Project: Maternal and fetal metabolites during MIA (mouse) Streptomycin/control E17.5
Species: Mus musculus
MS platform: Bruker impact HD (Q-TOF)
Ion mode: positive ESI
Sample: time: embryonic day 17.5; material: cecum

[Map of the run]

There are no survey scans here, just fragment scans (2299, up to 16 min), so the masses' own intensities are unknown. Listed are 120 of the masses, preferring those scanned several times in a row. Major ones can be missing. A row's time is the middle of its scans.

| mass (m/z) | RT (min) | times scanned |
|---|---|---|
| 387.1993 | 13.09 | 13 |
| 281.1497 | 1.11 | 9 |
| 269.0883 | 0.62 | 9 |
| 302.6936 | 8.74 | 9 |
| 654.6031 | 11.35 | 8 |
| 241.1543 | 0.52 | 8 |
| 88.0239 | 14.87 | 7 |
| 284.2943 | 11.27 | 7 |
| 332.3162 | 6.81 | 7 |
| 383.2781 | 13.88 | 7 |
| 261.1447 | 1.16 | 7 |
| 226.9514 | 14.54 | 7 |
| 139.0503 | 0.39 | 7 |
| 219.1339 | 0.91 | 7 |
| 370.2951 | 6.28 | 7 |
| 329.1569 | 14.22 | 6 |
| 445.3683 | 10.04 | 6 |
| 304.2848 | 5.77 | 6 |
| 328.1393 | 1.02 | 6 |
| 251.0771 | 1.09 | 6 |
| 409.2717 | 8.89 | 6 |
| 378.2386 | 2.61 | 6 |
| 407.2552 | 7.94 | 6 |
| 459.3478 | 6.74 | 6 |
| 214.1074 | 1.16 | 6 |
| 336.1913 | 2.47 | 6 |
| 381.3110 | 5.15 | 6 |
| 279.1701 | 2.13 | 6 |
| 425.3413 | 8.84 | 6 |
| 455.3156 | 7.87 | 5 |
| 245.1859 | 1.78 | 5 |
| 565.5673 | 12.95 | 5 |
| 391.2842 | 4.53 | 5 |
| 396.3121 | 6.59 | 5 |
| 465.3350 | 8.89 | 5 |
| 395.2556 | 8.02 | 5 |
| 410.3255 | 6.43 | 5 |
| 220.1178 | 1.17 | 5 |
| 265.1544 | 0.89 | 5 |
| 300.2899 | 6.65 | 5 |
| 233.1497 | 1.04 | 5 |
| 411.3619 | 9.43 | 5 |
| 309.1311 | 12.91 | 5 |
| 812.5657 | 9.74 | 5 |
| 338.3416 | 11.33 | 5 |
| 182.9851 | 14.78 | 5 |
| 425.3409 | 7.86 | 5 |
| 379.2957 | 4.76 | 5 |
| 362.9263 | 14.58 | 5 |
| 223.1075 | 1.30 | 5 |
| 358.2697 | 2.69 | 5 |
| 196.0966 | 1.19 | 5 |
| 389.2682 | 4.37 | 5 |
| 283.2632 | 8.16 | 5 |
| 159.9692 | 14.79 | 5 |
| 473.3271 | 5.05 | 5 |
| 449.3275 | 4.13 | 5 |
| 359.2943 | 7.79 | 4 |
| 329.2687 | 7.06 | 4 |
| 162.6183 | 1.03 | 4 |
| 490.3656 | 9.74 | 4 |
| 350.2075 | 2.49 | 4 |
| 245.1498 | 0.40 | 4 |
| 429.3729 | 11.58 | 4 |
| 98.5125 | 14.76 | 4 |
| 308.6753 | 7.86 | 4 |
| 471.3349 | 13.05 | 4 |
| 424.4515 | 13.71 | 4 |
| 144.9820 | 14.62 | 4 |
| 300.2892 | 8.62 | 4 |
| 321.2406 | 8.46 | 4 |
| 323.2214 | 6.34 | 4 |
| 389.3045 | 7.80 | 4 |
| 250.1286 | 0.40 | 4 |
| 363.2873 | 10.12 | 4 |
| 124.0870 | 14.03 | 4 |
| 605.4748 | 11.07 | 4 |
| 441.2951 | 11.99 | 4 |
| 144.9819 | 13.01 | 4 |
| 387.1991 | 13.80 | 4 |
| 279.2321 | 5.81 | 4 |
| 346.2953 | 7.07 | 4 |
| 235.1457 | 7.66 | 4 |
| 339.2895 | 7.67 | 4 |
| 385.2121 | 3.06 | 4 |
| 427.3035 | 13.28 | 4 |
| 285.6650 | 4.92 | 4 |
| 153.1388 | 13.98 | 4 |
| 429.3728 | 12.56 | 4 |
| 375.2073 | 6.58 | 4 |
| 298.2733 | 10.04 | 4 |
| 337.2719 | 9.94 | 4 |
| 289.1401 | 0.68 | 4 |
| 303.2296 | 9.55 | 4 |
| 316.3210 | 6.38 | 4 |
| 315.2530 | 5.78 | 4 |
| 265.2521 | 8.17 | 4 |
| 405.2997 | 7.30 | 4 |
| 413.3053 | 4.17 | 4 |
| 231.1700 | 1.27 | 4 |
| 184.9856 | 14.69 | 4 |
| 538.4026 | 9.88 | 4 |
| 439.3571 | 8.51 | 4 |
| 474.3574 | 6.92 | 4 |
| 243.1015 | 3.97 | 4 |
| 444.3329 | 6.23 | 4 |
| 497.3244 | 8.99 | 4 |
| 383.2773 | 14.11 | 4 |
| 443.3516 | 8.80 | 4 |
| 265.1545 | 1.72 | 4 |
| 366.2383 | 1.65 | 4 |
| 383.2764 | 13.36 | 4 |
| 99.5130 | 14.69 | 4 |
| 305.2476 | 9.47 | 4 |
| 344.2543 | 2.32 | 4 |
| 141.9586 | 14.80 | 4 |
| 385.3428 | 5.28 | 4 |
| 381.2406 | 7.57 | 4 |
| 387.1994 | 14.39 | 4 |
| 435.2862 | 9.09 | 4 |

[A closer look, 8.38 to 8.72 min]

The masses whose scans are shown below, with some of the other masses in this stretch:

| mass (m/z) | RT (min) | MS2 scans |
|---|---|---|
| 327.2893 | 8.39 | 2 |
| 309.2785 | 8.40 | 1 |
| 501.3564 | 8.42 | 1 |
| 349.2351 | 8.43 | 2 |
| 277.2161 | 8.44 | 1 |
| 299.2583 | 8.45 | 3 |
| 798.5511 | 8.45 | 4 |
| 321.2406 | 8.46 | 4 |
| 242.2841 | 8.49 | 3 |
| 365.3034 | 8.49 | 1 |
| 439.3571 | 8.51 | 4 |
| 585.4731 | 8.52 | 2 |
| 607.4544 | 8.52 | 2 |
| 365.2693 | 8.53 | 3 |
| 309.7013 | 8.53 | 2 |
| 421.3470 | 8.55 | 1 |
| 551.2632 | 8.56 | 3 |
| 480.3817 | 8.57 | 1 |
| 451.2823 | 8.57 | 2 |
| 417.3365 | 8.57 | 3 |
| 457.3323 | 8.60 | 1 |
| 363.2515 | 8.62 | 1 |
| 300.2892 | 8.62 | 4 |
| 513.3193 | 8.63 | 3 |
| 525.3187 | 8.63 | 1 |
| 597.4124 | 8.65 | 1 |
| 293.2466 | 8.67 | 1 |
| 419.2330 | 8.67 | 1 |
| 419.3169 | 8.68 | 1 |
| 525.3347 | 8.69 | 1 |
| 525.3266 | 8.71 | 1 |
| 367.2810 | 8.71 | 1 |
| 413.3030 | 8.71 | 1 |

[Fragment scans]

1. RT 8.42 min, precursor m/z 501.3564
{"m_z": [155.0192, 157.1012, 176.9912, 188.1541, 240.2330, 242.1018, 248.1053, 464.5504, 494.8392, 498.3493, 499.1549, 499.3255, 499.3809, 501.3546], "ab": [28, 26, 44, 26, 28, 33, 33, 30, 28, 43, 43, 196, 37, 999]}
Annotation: Low-mass fragments fit 157.1012 C12H13+.

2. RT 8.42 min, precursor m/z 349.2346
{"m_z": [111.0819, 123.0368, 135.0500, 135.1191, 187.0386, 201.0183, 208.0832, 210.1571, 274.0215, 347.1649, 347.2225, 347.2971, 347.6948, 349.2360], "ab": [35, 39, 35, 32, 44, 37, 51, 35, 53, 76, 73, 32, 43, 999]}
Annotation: Ion formula probably C19H34NaO4+. Another ion of the same compound would help confirm this.

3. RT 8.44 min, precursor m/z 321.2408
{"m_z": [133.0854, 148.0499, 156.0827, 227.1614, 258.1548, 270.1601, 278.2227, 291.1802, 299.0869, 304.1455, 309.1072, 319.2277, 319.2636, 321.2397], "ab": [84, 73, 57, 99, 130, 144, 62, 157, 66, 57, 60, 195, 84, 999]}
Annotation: The ion is C18H34NaO3+. Another ion of the same compound would help confirm this.

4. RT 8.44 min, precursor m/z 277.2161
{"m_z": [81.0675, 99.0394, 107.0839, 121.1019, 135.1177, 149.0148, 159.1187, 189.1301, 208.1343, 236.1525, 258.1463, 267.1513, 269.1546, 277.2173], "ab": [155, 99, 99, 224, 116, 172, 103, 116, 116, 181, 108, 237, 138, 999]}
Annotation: The ion is C18H29O2+. A better scan would help confirm this.

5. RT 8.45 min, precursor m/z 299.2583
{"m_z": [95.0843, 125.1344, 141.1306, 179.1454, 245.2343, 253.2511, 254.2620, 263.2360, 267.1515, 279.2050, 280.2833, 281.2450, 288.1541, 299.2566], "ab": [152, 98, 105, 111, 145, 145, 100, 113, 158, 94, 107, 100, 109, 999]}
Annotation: The ion is C18H35O3+.

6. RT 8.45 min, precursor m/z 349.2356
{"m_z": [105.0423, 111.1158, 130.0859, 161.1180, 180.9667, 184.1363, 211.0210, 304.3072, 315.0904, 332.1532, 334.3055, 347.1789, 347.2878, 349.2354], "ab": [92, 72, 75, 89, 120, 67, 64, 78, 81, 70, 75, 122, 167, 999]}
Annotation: Ion formula probably C19H34NaO4+. Another ion of the same compound would help confirm this.

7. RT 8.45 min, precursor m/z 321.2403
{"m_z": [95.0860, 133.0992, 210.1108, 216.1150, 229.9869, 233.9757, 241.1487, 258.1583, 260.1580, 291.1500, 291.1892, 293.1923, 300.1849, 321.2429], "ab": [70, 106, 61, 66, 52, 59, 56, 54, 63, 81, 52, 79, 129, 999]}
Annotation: Ion formula probably C18H34NaO3+. Another ion of the same compound would help confirm this.

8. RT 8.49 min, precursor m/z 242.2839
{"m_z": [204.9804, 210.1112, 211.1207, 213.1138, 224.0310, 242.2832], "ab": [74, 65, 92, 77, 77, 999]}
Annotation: Ion formula probably C16H36N+.

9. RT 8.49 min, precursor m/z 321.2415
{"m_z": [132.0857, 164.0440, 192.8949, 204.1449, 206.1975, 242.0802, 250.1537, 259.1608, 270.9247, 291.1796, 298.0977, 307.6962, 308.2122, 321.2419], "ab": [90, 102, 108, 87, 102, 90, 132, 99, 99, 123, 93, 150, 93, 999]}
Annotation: The ion is C18H34NaO3+. Another ion of the same compound would help confirm this.

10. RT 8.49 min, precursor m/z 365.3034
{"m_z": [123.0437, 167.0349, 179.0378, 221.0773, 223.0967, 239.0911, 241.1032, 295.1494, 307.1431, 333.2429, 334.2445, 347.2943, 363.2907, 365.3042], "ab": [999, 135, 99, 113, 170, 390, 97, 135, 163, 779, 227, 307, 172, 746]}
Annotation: The ion is C23H41O3+. A better scan would help confirm this.

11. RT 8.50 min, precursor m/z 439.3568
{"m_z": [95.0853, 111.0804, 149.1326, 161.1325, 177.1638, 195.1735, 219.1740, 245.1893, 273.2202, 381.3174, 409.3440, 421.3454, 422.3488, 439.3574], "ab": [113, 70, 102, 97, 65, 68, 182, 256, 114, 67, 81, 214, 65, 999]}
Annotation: The ion is C30H47O2+.
Peak formulas, by exact mass: 439.3574: C30H47O2+ (precursor); 421.3454: C30H45O+ (loss of H2O); 409.3440: C29H45O+ (loss of CH2O); 381.3174: C27H41O+ (loss of C3H6O); 273.2202: C19H29O+ (loss of C11H18O); 245.1893: C17H25O+ (loss of C13H22O); 219.1740: C15H23O+; 195.1735: C13H23O+; 177.1638: C13H21+; 161.1325: C12H17+; 149.1326: C11H17+; 111.0804: C7H11O+; 95.0853: C7H11+

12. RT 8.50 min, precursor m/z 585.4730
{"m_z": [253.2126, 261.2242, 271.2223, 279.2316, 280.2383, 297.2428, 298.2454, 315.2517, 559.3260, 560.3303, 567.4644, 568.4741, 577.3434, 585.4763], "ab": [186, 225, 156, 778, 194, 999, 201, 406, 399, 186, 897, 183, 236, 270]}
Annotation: Ion formula probably C34H65O7+.
Peak formulas, by exact mass: 585.4763: C34H65O7+ (precursor); 567.4644: C34H63O6+ (loss of H2O); 315.2517: C18H35O4+; 297.2428: C18H33O3+; 279.2316: C18H31O2+

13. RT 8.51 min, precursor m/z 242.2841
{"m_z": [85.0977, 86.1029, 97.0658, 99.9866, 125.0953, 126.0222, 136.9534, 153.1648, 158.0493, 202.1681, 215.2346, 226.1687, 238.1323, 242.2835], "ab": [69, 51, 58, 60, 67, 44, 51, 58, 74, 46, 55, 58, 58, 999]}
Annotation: Ion formula probably C16H36N+.

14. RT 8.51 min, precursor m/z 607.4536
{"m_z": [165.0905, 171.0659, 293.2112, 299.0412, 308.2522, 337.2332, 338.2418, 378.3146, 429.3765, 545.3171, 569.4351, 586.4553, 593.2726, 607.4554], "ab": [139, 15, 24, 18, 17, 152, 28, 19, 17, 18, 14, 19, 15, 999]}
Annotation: Ion formula probably C34H64NaO7+.
Peak formulas, by exact mass: 607.4554: C34H64NaO7+ (precursor); 569.4351: C31H62NaO7+ (loss of C3H2); 337.2332: C18H34NaO4+; 171.0659: C8H11O4+; 165.0905: C10H13O2+

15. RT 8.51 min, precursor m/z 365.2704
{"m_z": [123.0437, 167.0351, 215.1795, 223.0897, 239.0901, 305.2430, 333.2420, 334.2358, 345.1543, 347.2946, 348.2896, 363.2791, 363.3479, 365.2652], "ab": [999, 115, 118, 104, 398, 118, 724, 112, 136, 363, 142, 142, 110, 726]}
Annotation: Losses from the precursor: CH4O to 333.2420.

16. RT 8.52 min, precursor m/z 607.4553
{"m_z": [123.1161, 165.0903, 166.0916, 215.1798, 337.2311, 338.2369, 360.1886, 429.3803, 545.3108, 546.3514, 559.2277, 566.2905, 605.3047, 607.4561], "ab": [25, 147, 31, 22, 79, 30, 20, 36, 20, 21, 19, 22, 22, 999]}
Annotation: Ion formula probably C34H64NaO7+. A better scan would help confirm this.

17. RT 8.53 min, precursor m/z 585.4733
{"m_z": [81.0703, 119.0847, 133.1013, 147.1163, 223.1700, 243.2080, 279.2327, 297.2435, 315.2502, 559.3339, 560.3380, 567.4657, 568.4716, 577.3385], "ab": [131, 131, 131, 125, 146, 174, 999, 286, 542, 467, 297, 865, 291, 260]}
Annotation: Ion formula probably C34H65O7+.
Peak formulas, by exact mass: 567.4657: C34H63O6+ (loss of H2O); 297.2435: C18H33O3+; 279.2327: C18H31O2+; 223.1700: C14H23O2+; 147.1163: C11H15+; 133.1013: C10H13+; 119.0847: C9H11+; 81.0703: C6H9+

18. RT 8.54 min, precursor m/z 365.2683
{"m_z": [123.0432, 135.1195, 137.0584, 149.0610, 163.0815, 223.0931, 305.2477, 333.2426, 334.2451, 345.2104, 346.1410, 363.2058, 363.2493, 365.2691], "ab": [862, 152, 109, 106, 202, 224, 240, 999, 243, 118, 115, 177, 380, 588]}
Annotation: The ion is C22H37O4+.
Peak formulas, by exact mass: 365.2691: C22H37O4+ (precursor); 333.2426: C21H33O3+ (loss of CH4O); 305.2477: C20H33O2+ (loss of C2H4O2); 149.0610: C9H9O2+; 123.0432: C7H7O2+

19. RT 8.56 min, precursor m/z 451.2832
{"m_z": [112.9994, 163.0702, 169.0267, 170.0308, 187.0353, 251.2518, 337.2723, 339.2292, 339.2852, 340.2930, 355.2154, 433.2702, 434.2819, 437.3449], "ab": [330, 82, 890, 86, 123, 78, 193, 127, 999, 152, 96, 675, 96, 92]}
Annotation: Likely formula C22H43O7P ([M+H]+, ion C22H44O7P+).
Peak formulas, by exact mass: 433.2702: C22H42O6P+ (loss of H2O); 339.2292: C16H36O5P+ (loss of C6H8O2); 337.2723: C21H37O3+; 187.0353: C4H12O6P+; 169.0267: C4H10O5P+; 112.9994: CH6O4P+

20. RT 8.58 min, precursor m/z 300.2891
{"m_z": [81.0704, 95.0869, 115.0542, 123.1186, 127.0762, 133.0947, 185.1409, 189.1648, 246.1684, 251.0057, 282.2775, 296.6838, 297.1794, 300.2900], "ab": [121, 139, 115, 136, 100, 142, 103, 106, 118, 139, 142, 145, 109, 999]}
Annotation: Ion formula probably C18H38NO2+.

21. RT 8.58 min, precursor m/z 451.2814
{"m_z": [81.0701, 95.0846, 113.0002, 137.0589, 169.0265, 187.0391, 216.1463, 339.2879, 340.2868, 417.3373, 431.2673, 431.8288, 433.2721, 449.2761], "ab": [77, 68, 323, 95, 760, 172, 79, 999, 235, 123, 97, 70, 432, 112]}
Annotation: Likely formula C22H43O7P ([M+H]+, ion C22H44O7P+).
Peak formulas, by exact mass: 433.2721: C22H42O6P+ (loss of H2O); 339.2879: C21H39O3+ (loss of CH5O4P); 169.0265: C4H10O5P+; 137.0589: C8H9O2+; 113.0002: CH6O4P+; 95.0846: C7H11+; 81.0701: C6H9+

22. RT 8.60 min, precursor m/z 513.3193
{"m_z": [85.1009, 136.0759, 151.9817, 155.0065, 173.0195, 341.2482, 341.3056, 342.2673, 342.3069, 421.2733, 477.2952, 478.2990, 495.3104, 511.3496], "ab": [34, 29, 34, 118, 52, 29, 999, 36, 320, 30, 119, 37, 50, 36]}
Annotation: Tentatively the lipid LPG 18:0 (C24H49O9P, [M+H]+).
Peak formulas, by exact mass: 495.3104: C24H48O8P+ (loss of H2O); 477.2952: C24H46O7P+ (loss of 2 H2O); 341.3056: C21H41O3+ (loss of C3H9O6P)

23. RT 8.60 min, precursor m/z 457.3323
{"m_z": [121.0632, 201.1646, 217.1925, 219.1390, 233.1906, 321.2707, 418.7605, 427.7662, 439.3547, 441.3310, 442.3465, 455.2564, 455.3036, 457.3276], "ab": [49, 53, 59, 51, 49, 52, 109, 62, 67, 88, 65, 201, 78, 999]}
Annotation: No confident match or formula.

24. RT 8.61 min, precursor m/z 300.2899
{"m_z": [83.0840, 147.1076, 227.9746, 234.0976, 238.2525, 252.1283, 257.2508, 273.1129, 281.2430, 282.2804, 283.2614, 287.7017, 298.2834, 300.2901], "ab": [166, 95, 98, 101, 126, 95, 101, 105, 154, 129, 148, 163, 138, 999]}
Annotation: The ion is C18H38NO2+.

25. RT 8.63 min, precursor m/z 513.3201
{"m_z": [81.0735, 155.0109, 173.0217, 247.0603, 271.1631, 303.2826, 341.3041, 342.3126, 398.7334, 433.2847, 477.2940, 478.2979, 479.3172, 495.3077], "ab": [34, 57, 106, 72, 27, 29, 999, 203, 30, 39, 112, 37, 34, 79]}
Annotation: Tentatively the lipid LPG 18:0 (C24H49O9P, [M+H]+).
Peak formulas, by exact mass: 495.3077: C24H48O8P+ (loss of H2O); 477.2940: C24H46O7P+ (loss of 2 H2O); 341.3041: C21H41O3+ (loss of C3H9O6P); 173.0217: C3H10O6P+; 155.0109: C3H8O5P+

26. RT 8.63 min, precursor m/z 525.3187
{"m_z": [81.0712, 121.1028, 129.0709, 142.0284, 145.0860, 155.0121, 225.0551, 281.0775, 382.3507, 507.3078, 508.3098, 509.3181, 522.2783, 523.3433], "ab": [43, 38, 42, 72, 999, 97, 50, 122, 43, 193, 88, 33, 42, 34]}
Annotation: Ion formula probably C25H50O9P+. A better scan would help confirm this.
Peak formulas, by exact mass: 507.3078: C25H48O8P+ (loss of H2O); 281.0775: C10H18O7P+; 145.0860: C7H13O3+; 129.0709: C10H9+; 81.0712: C6H9+

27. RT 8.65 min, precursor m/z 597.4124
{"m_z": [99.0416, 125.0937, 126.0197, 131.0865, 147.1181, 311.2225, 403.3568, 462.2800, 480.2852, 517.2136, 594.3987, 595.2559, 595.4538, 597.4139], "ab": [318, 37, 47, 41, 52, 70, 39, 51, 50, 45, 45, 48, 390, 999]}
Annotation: Low-mass fragments fit 147.1181 C11H15+, 131.0865 C10H11+, 126.0197 C5H4NO3+.

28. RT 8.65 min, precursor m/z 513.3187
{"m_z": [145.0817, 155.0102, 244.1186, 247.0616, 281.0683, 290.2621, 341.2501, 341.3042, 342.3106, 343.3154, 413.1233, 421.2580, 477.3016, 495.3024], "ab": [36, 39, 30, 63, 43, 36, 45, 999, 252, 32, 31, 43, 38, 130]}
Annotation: [M+H]+ of LPG 18:0, C24H49O9P.
Peak formulas, by exact mass: 341.3042: C21H41O3+ (loss of C3H9O6P)

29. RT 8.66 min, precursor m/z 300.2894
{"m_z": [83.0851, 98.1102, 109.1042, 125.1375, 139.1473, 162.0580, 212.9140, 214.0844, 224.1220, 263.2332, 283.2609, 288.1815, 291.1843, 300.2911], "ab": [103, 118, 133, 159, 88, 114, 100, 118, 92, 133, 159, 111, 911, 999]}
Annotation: Ion formula probably C18H38NO2+. Much of the strong signal is not assigned to this ion.

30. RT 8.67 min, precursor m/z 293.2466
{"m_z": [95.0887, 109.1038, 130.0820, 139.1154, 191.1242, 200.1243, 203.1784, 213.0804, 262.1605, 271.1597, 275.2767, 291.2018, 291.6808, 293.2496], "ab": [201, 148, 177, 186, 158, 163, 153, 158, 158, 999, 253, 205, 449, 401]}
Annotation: The ion is C19H33O2+. A better scan would help confirm this. Much of the strong signal is not assigned to this ion.

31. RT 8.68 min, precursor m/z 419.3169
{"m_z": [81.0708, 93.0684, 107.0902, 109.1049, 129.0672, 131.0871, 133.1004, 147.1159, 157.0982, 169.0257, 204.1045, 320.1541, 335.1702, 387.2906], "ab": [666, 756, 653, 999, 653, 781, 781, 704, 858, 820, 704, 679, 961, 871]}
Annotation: Ion formula probably C26H43O4+. Much of the strong signal is not assigned to this ion.

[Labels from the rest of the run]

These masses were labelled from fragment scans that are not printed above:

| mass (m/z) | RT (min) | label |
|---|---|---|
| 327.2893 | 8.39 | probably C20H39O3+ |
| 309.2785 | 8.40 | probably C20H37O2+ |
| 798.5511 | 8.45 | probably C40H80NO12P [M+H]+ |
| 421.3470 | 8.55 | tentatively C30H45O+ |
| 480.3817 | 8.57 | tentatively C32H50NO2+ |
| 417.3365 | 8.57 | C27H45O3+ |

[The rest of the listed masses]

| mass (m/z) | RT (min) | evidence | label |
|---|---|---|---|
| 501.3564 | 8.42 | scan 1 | no label |
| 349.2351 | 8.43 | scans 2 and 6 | tentatively C19H34NaO4+ |
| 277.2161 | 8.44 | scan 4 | probably C18H29O2+ |
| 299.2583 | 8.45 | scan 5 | probably C18H35O3+ |
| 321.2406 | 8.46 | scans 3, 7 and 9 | probably C18H34NaO3+ |
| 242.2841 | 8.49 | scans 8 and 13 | tentatively C16H36N+ |
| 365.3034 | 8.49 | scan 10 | probably C23H41O3+ |
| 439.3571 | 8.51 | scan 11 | C30H47O2+ |
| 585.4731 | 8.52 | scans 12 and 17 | tentatively C34H65O7+ |
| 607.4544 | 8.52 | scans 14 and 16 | tentatively C34H64NaO7+ |
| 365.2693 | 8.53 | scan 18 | C22H37O4+ |
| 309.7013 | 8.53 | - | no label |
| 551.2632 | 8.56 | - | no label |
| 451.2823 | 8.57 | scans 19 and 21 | probably C22H43O7P [M+H]+ |
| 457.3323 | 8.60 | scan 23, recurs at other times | no label (perhaps background, or a peak's tail) |
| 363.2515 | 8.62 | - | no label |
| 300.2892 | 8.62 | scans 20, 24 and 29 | tentatively C18H38NO2+ |
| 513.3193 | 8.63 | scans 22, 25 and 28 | LPG 18:0, C24H49O9P [M+H]+ |
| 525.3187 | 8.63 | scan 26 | tentatively C25H50O9P+ |
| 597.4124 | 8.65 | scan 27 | no label |
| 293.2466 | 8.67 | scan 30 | probably C19H33O2+ (the spectrum may be mixed) |
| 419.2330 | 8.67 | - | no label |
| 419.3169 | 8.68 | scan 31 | tentatively C26H43O4+ (the spectrum may be mixed) |
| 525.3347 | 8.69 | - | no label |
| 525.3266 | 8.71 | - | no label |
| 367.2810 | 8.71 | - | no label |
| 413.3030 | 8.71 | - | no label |